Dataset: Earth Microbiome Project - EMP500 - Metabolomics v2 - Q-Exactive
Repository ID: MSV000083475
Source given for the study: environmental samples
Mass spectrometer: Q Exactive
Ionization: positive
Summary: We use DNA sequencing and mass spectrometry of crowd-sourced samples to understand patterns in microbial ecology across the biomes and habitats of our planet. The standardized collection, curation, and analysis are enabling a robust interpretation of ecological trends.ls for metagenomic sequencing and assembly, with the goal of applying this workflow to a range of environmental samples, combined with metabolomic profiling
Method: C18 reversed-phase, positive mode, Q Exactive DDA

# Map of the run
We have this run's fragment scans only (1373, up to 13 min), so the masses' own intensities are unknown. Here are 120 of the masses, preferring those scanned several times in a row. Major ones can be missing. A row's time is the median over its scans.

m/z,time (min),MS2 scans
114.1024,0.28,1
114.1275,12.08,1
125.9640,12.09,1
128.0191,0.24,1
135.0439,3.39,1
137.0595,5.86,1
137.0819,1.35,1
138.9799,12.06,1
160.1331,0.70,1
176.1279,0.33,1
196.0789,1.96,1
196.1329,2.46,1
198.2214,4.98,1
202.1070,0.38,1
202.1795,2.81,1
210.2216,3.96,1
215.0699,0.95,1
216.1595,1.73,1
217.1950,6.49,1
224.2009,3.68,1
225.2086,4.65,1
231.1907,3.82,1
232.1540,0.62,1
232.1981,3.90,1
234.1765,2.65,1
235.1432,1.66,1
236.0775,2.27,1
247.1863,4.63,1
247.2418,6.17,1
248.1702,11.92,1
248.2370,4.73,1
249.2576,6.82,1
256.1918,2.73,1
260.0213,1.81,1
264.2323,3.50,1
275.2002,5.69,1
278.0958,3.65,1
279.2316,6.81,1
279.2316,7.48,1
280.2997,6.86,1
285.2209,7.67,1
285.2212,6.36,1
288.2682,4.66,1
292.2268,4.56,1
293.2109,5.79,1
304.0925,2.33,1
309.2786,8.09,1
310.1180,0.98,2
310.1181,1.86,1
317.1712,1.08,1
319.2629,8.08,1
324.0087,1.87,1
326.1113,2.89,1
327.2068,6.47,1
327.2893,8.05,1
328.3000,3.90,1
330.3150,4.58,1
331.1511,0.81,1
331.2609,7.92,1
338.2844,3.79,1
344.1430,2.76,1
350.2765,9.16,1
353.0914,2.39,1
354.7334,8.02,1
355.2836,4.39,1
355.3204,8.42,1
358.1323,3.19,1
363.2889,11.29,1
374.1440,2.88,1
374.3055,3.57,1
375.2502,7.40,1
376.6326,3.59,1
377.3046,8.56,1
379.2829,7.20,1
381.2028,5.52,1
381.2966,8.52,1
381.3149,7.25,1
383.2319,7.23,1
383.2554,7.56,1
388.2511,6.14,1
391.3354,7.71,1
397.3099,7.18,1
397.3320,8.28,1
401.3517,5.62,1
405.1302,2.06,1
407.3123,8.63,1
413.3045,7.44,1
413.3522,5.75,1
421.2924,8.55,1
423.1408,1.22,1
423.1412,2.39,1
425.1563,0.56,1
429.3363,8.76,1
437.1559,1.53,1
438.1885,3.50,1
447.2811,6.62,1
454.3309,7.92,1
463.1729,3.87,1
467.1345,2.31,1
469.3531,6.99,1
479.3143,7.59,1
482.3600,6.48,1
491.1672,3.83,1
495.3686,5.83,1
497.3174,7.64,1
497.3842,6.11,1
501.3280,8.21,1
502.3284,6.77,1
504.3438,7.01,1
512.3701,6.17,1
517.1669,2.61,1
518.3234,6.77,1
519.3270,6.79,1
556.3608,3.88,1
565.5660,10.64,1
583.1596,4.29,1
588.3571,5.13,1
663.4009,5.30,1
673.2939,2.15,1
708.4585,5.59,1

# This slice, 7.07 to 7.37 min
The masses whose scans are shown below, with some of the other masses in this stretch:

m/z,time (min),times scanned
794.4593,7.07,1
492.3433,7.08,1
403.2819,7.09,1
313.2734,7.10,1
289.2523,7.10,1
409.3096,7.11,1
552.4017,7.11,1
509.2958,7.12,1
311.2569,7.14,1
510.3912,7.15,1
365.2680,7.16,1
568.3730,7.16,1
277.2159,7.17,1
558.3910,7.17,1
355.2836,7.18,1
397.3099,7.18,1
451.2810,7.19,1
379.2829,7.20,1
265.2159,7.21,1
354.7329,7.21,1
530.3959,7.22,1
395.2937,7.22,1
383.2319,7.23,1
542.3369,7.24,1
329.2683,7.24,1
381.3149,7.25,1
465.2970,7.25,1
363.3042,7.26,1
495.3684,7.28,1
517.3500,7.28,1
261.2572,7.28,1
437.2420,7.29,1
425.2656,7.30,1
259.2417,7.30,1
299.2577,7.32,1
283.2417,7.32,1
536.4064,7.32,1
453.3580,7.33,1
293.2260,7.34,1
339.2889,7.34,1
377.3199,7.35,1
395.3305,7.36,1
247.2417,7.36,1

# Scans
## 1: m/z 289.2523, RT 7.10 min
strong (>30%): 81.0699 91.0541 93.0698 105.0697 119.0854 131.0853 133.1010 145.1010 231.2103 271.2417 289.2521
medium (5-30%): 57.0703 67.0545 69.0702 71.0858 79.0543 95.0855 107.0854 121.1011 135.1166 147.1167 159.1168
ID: Ion formula C20H33O+; adduct and structure open. Estimated probability 1.00.
Fragment ions:
- 289.2521 precursor
- 271.2417 C20H31+
- 231.2103 C17H27+
- 159.1168 C12H15+
- 147.1167 C11H15+
- 145.1010 C11H13+
- 135.1166 C10H15+
- 133.1010 C10H13+
- 131.0853 C10H11+
- 119.0854 C9H11+
- 107.0854 C8H11+
- 105.0697 C8H9+
- 95.0855 C7H11+
- 93.0698 C7H9+
- 91.0541 C7H7+
- 81.0699 C6H9+
- 79.0543 C6H7+
- 71.0858 C5H11+
- 69.0702 C5H9+
- 67.0545 C5H7+
- 57.0703 C4H9+

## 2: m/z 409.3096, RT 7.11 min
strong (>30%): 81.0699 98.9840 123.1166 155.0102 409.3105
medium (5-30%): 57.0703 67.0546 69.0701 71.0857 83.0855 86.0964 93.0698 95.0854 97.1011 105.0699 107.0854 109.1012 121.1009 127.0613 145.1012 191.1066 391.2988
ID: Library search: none. No confident formula. Losses from the precursor: H2O to 391.2988. Fragments with one fitting formula: 145.1012 C11H13+, 123.1166 C9H15+, 109.1012 C8H13+, 107.0854 C8H11+, 105.0699 C8H9+, 97.1011 C7H13+, 95.0854 C7H11+, 93.0698 C7H9+, 86.0964 C5H12N+, 83.0855 C6H11+, 81.0699 C6H9+, 71.0857 C5H11+, 69.0701 C5H9+, 67.0546 C5H7+, 57.0703 C4H9+.

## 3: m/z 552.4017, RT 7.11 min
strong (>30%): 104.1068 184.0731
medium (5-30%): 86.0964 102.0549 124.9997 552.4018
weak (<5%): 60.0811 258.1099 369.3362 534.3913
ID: [M+H]+ of LPC 20:0, C28H58NO7P (rule-based lipid annotation). Branching and the place of the chain on the backbone are not determined.
Fragment ions:
- 552.4018 precursor
- 184.0731 C5H15NO4P+
- 124.9997 C2H6O4P+
- 104.1068 C5H14NO+
- 102.0549 C4H8NO2+
- 86.0964 C5H12N+
- 60.0811 C3H10N+

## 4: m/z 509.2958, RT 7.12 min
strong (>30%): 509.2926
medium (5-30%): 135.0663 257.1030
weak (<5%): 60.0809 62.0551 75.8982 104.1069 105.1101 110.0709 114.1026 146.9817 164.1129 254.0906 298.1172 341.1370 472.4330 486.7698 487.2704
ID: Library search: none. No confident formula. Fragments with one fitting formula: 135.0663 C6H7N4+, 114.1026 C5H12N3+, 110.0709 C5H8N3+, 104.1069 C5H14NO+, 60.0809 C3H10N+.

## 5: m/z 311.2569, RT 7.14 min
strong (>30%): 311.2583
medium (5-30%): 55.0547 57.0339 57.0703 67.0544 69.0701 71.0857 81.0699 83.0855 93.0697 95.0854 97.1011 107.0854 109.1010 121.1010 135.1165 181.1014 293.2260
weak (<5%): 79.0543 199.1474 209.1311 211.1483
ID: Ion formula C19H35O3+; adduct and structure open. Estimated probability 1.00. Class: Glycerolipids.
Fragment ions:
- 311.2583 precursor
- 135.1165 C10H15+
- 109.1010 C8H13+
- 107.0854 C8H11+
- 97.1011 C7H13+
- 95.0854 C7H11+
- 93.0697 C7H9+
- 83.0855 C6H11+
- 81.0699 C6H9+
- 79.0543 C6H7+
- 71.0857 C5H11+
- 69.0701 C5H9+
- 67.0544 C5H7+
- 57.0703 C4H9+
- 57.0339 C3H5O+
- 55.0547 C4H7+

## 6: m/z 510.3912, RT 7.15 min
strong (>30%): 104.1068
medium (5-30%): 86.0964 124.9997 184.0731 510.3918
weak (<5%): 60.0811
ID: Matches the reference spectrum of LPC O-18:0: C26H56NO6P, ion [M+H]+. (ether lysophosphatidylcholine).
Fragment ions:
- 510.3918 precursor
- 184.0731 C5H15NO4P+
- 124.9997 C2H6O4P+
- 104.1068 C5H14NO+
- 86.0964 C5H12N+
- 60.0811 C3H10N+

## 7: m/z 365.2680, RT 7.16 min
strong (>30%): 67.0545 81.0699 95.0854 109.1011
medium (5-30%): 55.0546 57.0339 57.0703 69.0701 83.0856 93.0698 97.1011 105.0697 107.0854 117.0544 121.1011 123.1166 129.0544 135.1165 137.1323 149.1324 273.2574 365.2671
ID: Ion formula C22H37O4+; adduct and structure open. Estimated probability 0.99.
Fragment ions:
- 365.2671 precursor
- 273.2574 C20H33+
- 149.1324 C11H17+
- 137.1323 C10H17+
- 135.1165 C10H15+
- 129.0544 C6H9O3+
- 123.1166 C9H15+
- 117.0544 C5H9O3+
- 109.1011 C8H13+
- 107.0854 C8H11+
- 105.0697 C8H9+
- 97.1011 C7H13+
- 95.0854 C7H11+
- 93.0698 C7H9+
- 83.0856 C6H11+
- 81.0699 C6H9+
- 69.0701 C5H9+
- 67.0545 C5H7+
- 57.0703 C4H9+
- 57.0339 C3H5O+
- 55.0546 C4H7+

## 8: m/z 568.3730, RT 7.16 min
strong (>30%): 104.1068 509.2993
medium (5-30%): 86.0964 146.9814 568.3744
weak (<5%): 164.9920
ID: Tentatively the lipid LPC O-21:3 (C29H56NO6P, [M+Na]+). This ion alone may not settle the call. Estimated probability 0.71.
Fragment ions:
- 568.3744 precursor
- 509.2993 C26H47NaO6P+
- 146.9814 C2H5NaO4P+
- 104.1068 C5H14NO+
- 86.0964 C5H12N+

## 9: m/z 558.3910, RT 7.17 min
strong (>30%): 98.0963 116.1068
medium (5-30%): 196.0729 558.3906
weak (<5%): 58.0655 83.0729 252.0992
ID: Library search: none. Tentative formulas, best first: C30H57NO6P+ 0.66. If right, neutral C30H56NO6P, [M+H]+. Assuming C30H57NO6P+: peaks explained: 196.0729 C6H15NO4P+, 116.1068 C6H14NO+, 98.0963 C6H12N+.

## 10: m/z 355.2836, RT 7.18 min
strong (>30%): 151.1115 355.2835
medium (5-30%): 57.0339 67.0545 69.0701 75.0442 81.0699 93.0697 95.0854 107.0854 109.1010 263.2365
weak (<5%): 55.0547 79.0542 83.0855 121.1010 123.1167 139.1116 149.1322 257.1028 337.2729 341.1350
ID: Ion formula probably C21H39O4+. Estimated probability 0.70.
Fragment ions:
- 355.2835 precursor
- 337.2729 C21H37O3+
- 263.2365 C18H31O+
- 151.1115 C10H15O+
- 149.1322 C11H17+
- 139.1116 C9H15O+
- 123.1167 C9H15+
- 109.1010 C8H13+
- 107.0854 C8H11+
- 95.0854 C7H11+
- 93.0697 C7H9+
- 83.0855 C6H11+
- 81.0699 C6H9+
- 79.0542 C6H7+
- 75.0442 C3H7O2+
- 69.0701 C5H9+
- 67.0545 C5H7+
- 57.0339 C3H5O+
- 55.0547 C4H7+

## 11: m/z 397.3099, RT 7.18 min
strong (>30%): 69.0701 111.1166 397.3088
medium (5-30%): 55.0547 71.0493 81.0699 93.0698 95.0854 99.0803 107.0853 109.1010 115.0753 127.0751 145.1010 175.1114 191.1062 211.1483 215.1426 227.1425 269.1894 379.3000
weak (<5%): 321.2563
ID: Ion formula C27H41O2+; adduct and structure open. Estimated probability 1.00. Class: Steroids and steroid derivatives.
Fragment ions:
- 397.3088 precursor
- 379.3000 C27H39O+
- 269.1894 C19H25O+
- 227.1425 C16H19O+
- 215.1426 C15H19O+
- 211.1483 C16H19+
- 191.1062 C12H15O2+
- 175.1114 C12H15O+
- 145.1010 C11H13+
- 127.0751 C7H11O2+
- 115.0753 C6H11O2+
- 111.1166 C8H15+
- 109.1010 C8H13+
- 107.0853 C8H11+
- 99.0803 C6H11O+
- 95.0854 C7H11+
- 93.0698 C7H9+
- 81.0699 C6H9+
- 71.0493 C4H7O+
- 69.0701 C5H9+
- 55.0547 C4H7+

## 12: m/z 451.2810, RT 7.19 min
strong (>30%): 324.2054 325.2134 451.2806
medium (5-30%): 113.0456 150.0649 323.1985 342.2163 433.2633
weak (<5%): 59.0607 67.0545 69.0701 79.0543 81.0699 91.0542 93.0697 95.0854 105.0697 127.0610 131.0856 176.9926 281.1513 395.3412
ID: Ion formula probably C27H40NaO4+. This ion alone may not settle the call. Estimated probability 0.50.
Fragment ions:
- 451.2806 precursor
- 325.2134 C20H30NaO2+
- 324.2054 C20H29NaO2+•
- 323.1985 C20H28NaO2+
- 281.1513 C17H22NaO2+
- 131.0856 C10H11+
- 105.0697 C8H9+
- 95.0854 C7H11+
- 93.0697 C7H9+
- 91.0542 C7H7+
- 81.0699 C6H9+
- 79.0543 C6H7+
- 69.0701 C5H9+
- 67.0545 C5H7+

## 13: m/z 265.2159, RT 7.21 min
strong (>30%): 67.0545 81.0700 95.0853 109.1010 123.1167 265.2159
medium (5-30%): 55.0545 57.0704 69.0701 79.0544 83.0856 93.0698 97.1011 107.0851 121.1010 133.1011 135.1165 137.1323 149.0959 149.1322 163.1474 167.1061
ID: Ion formula C17H29O2+; adduct and structure open. Estimated probability 1.00. Class: Fatty Acyls.
Fragment ions:
- 265.2159 precursor
- 167.1061 C10H15O2+
- 163.1474 C12H19+
- 149.1322 C11H17+
- 149.0959 C10H13O+
- 137.1323 C10H17+
- 135.1165 C10H15+
- 133.1011 C10H13+
- 123.1167 C9H15+
- 109.1010 C8H13+
- 107.0851 C8H11+
- 97.1011 C7H13+
- 95.0853 C7H11+
- 93.0698 C7H9+
- 83.0856 C6H11+
- 81.0700 C6H9+
- 79.0544 C6H7+
- 69.0701 C5H9+
- 67.0545 C5H7+
- 57.0704 C4H9+
- 55.0545 C4H7+

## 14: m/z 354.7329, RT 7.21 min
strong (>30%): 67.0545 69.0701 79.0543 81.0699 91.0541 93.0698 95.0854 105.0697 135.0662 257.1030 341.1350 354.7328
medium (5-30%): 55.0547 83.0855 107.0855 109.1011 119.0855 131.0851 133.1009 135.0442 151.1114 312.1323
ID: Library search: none. No confident formula. Fragments with one fitting formula: 151.1114 C10H15O+, 135.0662 C6H7N4+, 133.1009 C10H13+, 131.0851 C10H11+, 119.0855 C9H11+, 109.1011 C8H13+, 107.0855 C8H11+, 105.0697 C8H9+, 95.0854 C7H11+, 93.0698 C7H9+, 91.0541 C7H7+, 83.0855 C6H11+, 81.0699 C6H9+, 79.0543 C6H7+, 69.0701 C5H9+, 67.0545 C5H7+.

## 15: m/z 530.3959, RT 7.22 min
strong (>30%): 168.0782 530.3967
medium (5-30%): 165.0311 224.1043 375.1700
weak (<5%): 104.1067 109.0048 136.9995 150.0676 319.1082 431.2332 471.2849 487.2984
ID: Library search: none. Tentative formulas, best first: C29H57NO5P+ 0.53. If right, neutral C29H56NO5P, [M+H]+. Assuming C29H57NO5P+: assigned ions: 224.1043 C8H19NO4P+, 168.0782 C5H15NO3P+, 165.0311 C5H10O4P+, 109.0048 C2H6O3P+, 104.1067 C5H14NO+.

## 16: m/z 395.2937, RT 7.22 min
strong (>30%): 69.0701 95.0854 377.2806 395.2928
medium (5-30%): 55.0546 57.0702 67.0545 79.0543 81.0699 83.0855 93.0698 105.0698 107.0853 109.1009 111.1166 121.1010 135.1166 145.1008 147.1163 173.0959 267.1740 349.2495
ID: Ion formula C27H39O2+; adduct and structure open. Estimated probability 1.00. Class: Steroids and steroid derivatives.
Fragment ions:
- 395.2928 precursor
- 267.1740 C19H23O+
- 173.0959 C12H13O+
- 147.1163 C11H15+
- 145.1008 C11H13+
- 135.1166 C10H15+
- 111.1166 C8H15+
- 109.1009 C8H13+
- 107.0853 C8H11+
- 105.0698 C8H9+
- 95.0854 C7H11+
- 93.0698 C7H9+
- 83.0855 C6H11+
- 81.0699 C6H9+
- 79.0543 C6H7+
- 69.0701 C5H9+
- 67.0545 C5H7+
- 57.0702 C4H9+
- 55.0546 C4H7+

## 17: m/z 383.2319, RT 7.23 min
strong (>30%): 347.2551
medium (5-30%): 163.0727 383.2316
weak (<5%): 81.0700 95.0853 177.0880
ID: Ion formula probably C20H37ClNaO3+. Estimated probability 0.66.
Fragment ions:
- 383.2316 precursor
- 347.2551 C20H36NaO3+
- 163.0727 C8H12NaO2+

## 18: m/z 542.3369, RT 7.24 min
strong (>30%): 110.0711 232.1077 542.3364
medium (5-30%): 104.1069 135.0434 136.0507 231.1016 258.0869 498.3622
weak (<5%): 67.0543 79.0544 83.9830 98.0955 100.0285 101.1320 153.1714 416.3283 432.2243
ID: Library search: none. Tentative formulas, best first: C34H44N3O3+ 0.34. Fragments with one fitting formula: 110.0711 C5H8N3+, 104.1069 C5H14NO+.

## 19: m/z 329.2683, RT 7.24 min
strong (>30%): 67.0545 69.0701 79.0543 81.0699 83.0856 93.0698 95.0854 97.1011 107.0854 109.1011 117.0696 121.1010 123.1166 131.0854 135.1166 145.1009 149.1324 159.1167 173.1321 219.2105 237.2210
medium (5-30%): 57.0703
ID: Likely formula C19H36O4 ([M+H]+, ion C19H37O4+). Estimated probability 0.91. Class: Glycerolipids.
Fragment ions:
- 237.2210 C16H29O+
- 219.2105 C16H27+
- 173.1321 C13H17+
- 159.1167 C12H15+
- 149.1324 C11H17+
- 145.1009 C11H13+
- 135.1166 C10H15+
- 131.0854 C10H11+
- 123.1166 C9H15+
- 117.0696 C9H9+
- 109.1011 C8H13+
- 107.0854 C8H11+
- 97.1011 C7H13+
- 95.0854 C7H11+
- 93.0698 C7H9+
- 83.0856 C6H11+
- 81.0699 C6H9+
- 79.0543 C6H7+
- 69.0701 C5H9+
- 67.0545 C5H7+
- 57.0703 C4H9+

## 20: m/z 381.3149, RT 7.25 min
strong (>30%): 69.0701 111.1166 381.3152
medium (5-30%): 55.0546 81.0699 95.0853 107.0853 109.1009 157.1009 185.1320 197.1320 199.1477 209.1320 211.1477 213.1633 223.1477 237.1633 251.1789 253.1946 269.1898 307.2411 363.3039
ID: Ion formula C27H41O+; adduct and structure open. Estimated probability 1.00. Class: Steroids and steroid derivatives.
Fragment ions:
- 381.3152 precursor
- 363.3039 C27H39+
- 307.2411 C23H31+
- 269.1898 C19H25O+
- 253.1946 C19H25+
- 251.1789 C19H23+
- 237.1633 C18H21+
- 223.1477 C17H19+
- 213.1633 C16H21+
- 211.1477 C16H19+
- 209.1320 C16H17+
- 199.1477 C15H19+
- 197.1320 C15H17+
- 185.1320 C14H17+
- 157.1009 C12H13+
- 111.1166 C8H15+
- 109.1009 C8H13+
- 107.0853 C8H11+
- 95.0853 C7H11+
- 81.0699 C6H9+
- 69.0701 C5H9+
- 55.0546 C4H7+

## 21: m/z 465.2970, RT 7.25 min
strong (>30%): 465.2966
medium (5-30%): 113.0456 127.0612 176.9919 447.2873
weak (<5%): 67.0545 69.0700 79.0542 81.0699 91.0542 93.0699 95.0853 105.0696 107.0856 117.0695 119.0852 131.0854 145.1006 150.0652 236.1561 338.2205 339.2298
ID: Ion formula C28H42NaO4+; adduct and structure open. This ion alone may not settle the call. Estimated probability 0.90.
Fragment ions:
- 465.2966 precursor
- 447.2873 C28H40NaO3+
- 339.2298 C21H32NaO2+
- 338.2205 C21H31NaO2+•
- 145.1006 C11H13+
- 131.0854 C10H11+
- 119.0852 C9H11+
- 117.0695 C9H9+
- 107.0856 C8H11+
- 105.0696 C8H9+
- 95.0853 C7H11+
- 93.0699 C7H9+
- 91.0542 C7H7+
- 81.0699 C6H9+
- 79.0542 C6H7+
- 69.0700 C5H9+
- 67.0545 C5H7+

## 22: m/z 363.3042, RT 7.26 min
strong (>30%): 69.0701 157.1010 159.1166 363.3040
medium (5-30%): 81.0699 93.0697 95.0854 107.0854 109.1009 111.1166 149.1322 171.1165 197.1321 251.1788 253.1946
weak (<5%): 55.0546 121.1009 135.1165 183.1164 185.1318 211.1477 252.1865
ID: Ion formula probably C27H39+. Estimated probability 0.87.
Fragment ions:
- 363.3040 precursor
- 253.1946 C19H25+
- 251.1788 C19H23+
- 211.1477 C16H19+
- 197.1321 C15H17+
- 185.1318 C14H17+
- 183.1164 C14H15+
- 171.1165 C13H15+
- 159.1166 C12H15+
- 157.1010 C12H13+
- 149.1322 C11H17+
- 135.1165 C10H15+
- 111.1166 C8H15+
- 109.1009 C8H13+
- 107.0854 C8H11+
- 95.0854 C7H11+
- 93.0697 C7H9+
- 81.0699 C6H9+
- 69.0701 C5H9+
- 55.0546 C4H7+

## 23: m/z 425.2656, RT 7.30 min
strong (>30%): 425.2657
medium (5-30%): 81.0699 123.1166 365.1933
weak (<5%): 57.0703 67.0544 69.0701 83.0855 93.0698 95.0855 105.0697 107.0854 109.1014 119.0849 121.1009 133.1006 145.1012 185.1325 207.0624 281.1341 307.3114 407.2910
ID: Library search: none. No confident formula. Fragments with one fitting formula: 123.1166 C9H15+, 107.0854 C8H11+, 95.0855 C7H11+, 81.0699 C6H9+, 69.0701 C5H9+.

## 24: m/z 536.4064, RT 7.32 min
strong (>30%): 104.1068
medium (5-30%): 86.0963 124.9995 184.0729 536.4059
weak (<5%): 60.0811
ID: Likely the lipid LPC O-20:1 (C28H58NO6P, [M+H]+). Estimated probability 0.87.
Fragment ions:
- 536.4059 precursor
- 184.0729 C5H15NO4P+
- 124.9995 C2H6O4P+
- 104.1068 C5H14NO+
- 86.0963 C5H12N+
- 60.0811 C3H10N+

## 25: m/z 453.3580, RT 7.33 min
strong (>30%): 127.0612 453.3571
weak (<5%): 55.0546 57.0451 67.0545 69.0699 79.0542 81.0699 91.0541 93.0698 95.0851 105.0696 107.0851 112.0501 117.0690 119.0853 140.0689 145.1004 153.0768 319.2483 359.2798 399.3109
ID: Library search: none. Tentative formulas, best first: C28H45N4O+ 0.84. If right, neutral C28H44N4O, [M+H]+. Assuming C28H45N4O+: assigned product ions: 399.3109 C24H39N4O+, 153.0768 C6H9N4O+, 127.0612 C4H7N4O+, 105.0696 C8H9+, 95.0851 C7H11+, 93.0698 C7H9+, 91.0541 C7H7+, 81.0699 C6H9+, 79.0542 C6H7+, 67.0545 C5H7+, 57.0451 C2H5N2+.

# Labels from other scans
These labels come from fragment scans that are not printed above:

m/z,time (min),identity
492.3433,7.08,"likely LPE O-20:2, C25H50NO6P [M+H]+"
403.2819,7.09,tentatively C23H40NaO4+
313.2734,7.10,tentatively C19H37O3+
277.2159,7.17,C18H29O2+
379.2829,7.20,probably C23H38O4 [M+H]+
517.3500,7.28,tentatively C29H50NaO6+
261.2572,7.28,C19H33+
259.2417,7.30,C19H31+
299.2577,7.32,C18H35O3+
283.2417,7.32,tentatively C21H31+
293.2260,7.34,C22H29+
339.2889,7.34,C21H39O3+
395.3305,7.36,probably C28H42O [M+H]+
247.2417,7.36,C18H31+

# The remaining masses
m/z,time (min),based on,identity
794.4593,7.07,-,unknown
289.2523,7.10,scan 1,C20H33O+
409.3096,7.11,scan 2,unknown
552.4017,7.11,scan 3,"LPC 20:0, C28H58NO7P [M+H]+"
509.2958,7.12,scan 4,unknown
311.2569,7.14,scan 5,C19H35O3+
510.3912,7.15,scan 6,"putatively LPC O-18:0, C26H56NO6P [M+H]+"
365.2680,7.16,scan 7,C22H37O4+
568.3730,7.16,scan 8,"tentatively LPC O-21:3, C29H56NO6P [M+Na]+"
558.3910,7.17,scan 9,unknown
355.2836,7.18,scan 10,tentatively C21H39O4+
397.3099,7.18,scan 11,C27H41O2+
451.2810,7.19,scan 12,tentatively C27H40NaO4+
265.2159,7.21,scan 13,C17H29O2+
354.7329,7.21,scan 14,unknown
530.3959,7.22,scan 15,unknown
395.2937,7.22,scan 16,C27H39O2+
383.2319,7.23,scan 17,tentatively C20H37ClNaO3+
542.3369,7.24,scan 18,unknown
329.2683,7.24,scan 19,probably C19H36O4 [M+H]+
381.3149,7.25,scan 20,C27H41O+
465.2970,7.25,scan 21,probably C28H42NaO4+
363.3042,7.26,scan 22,tentatively C27H39+
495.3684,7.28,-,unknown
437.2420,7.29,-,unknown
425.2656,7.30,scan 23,unknown
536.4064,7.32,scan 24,"likely LPC O-20:1, C28H58NO6P [M+H]+"
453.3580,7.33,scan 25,unknown
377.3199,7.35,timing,probably [M+H-H2O]+ of the molecule that gives 395.3305 (C28H42O)

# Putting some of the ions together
- At 7.36 min, 2 masses probably come from one molecule, C28H42O: 395.3305 [M+H]+ and 377.3199 [M+H-H2O]+.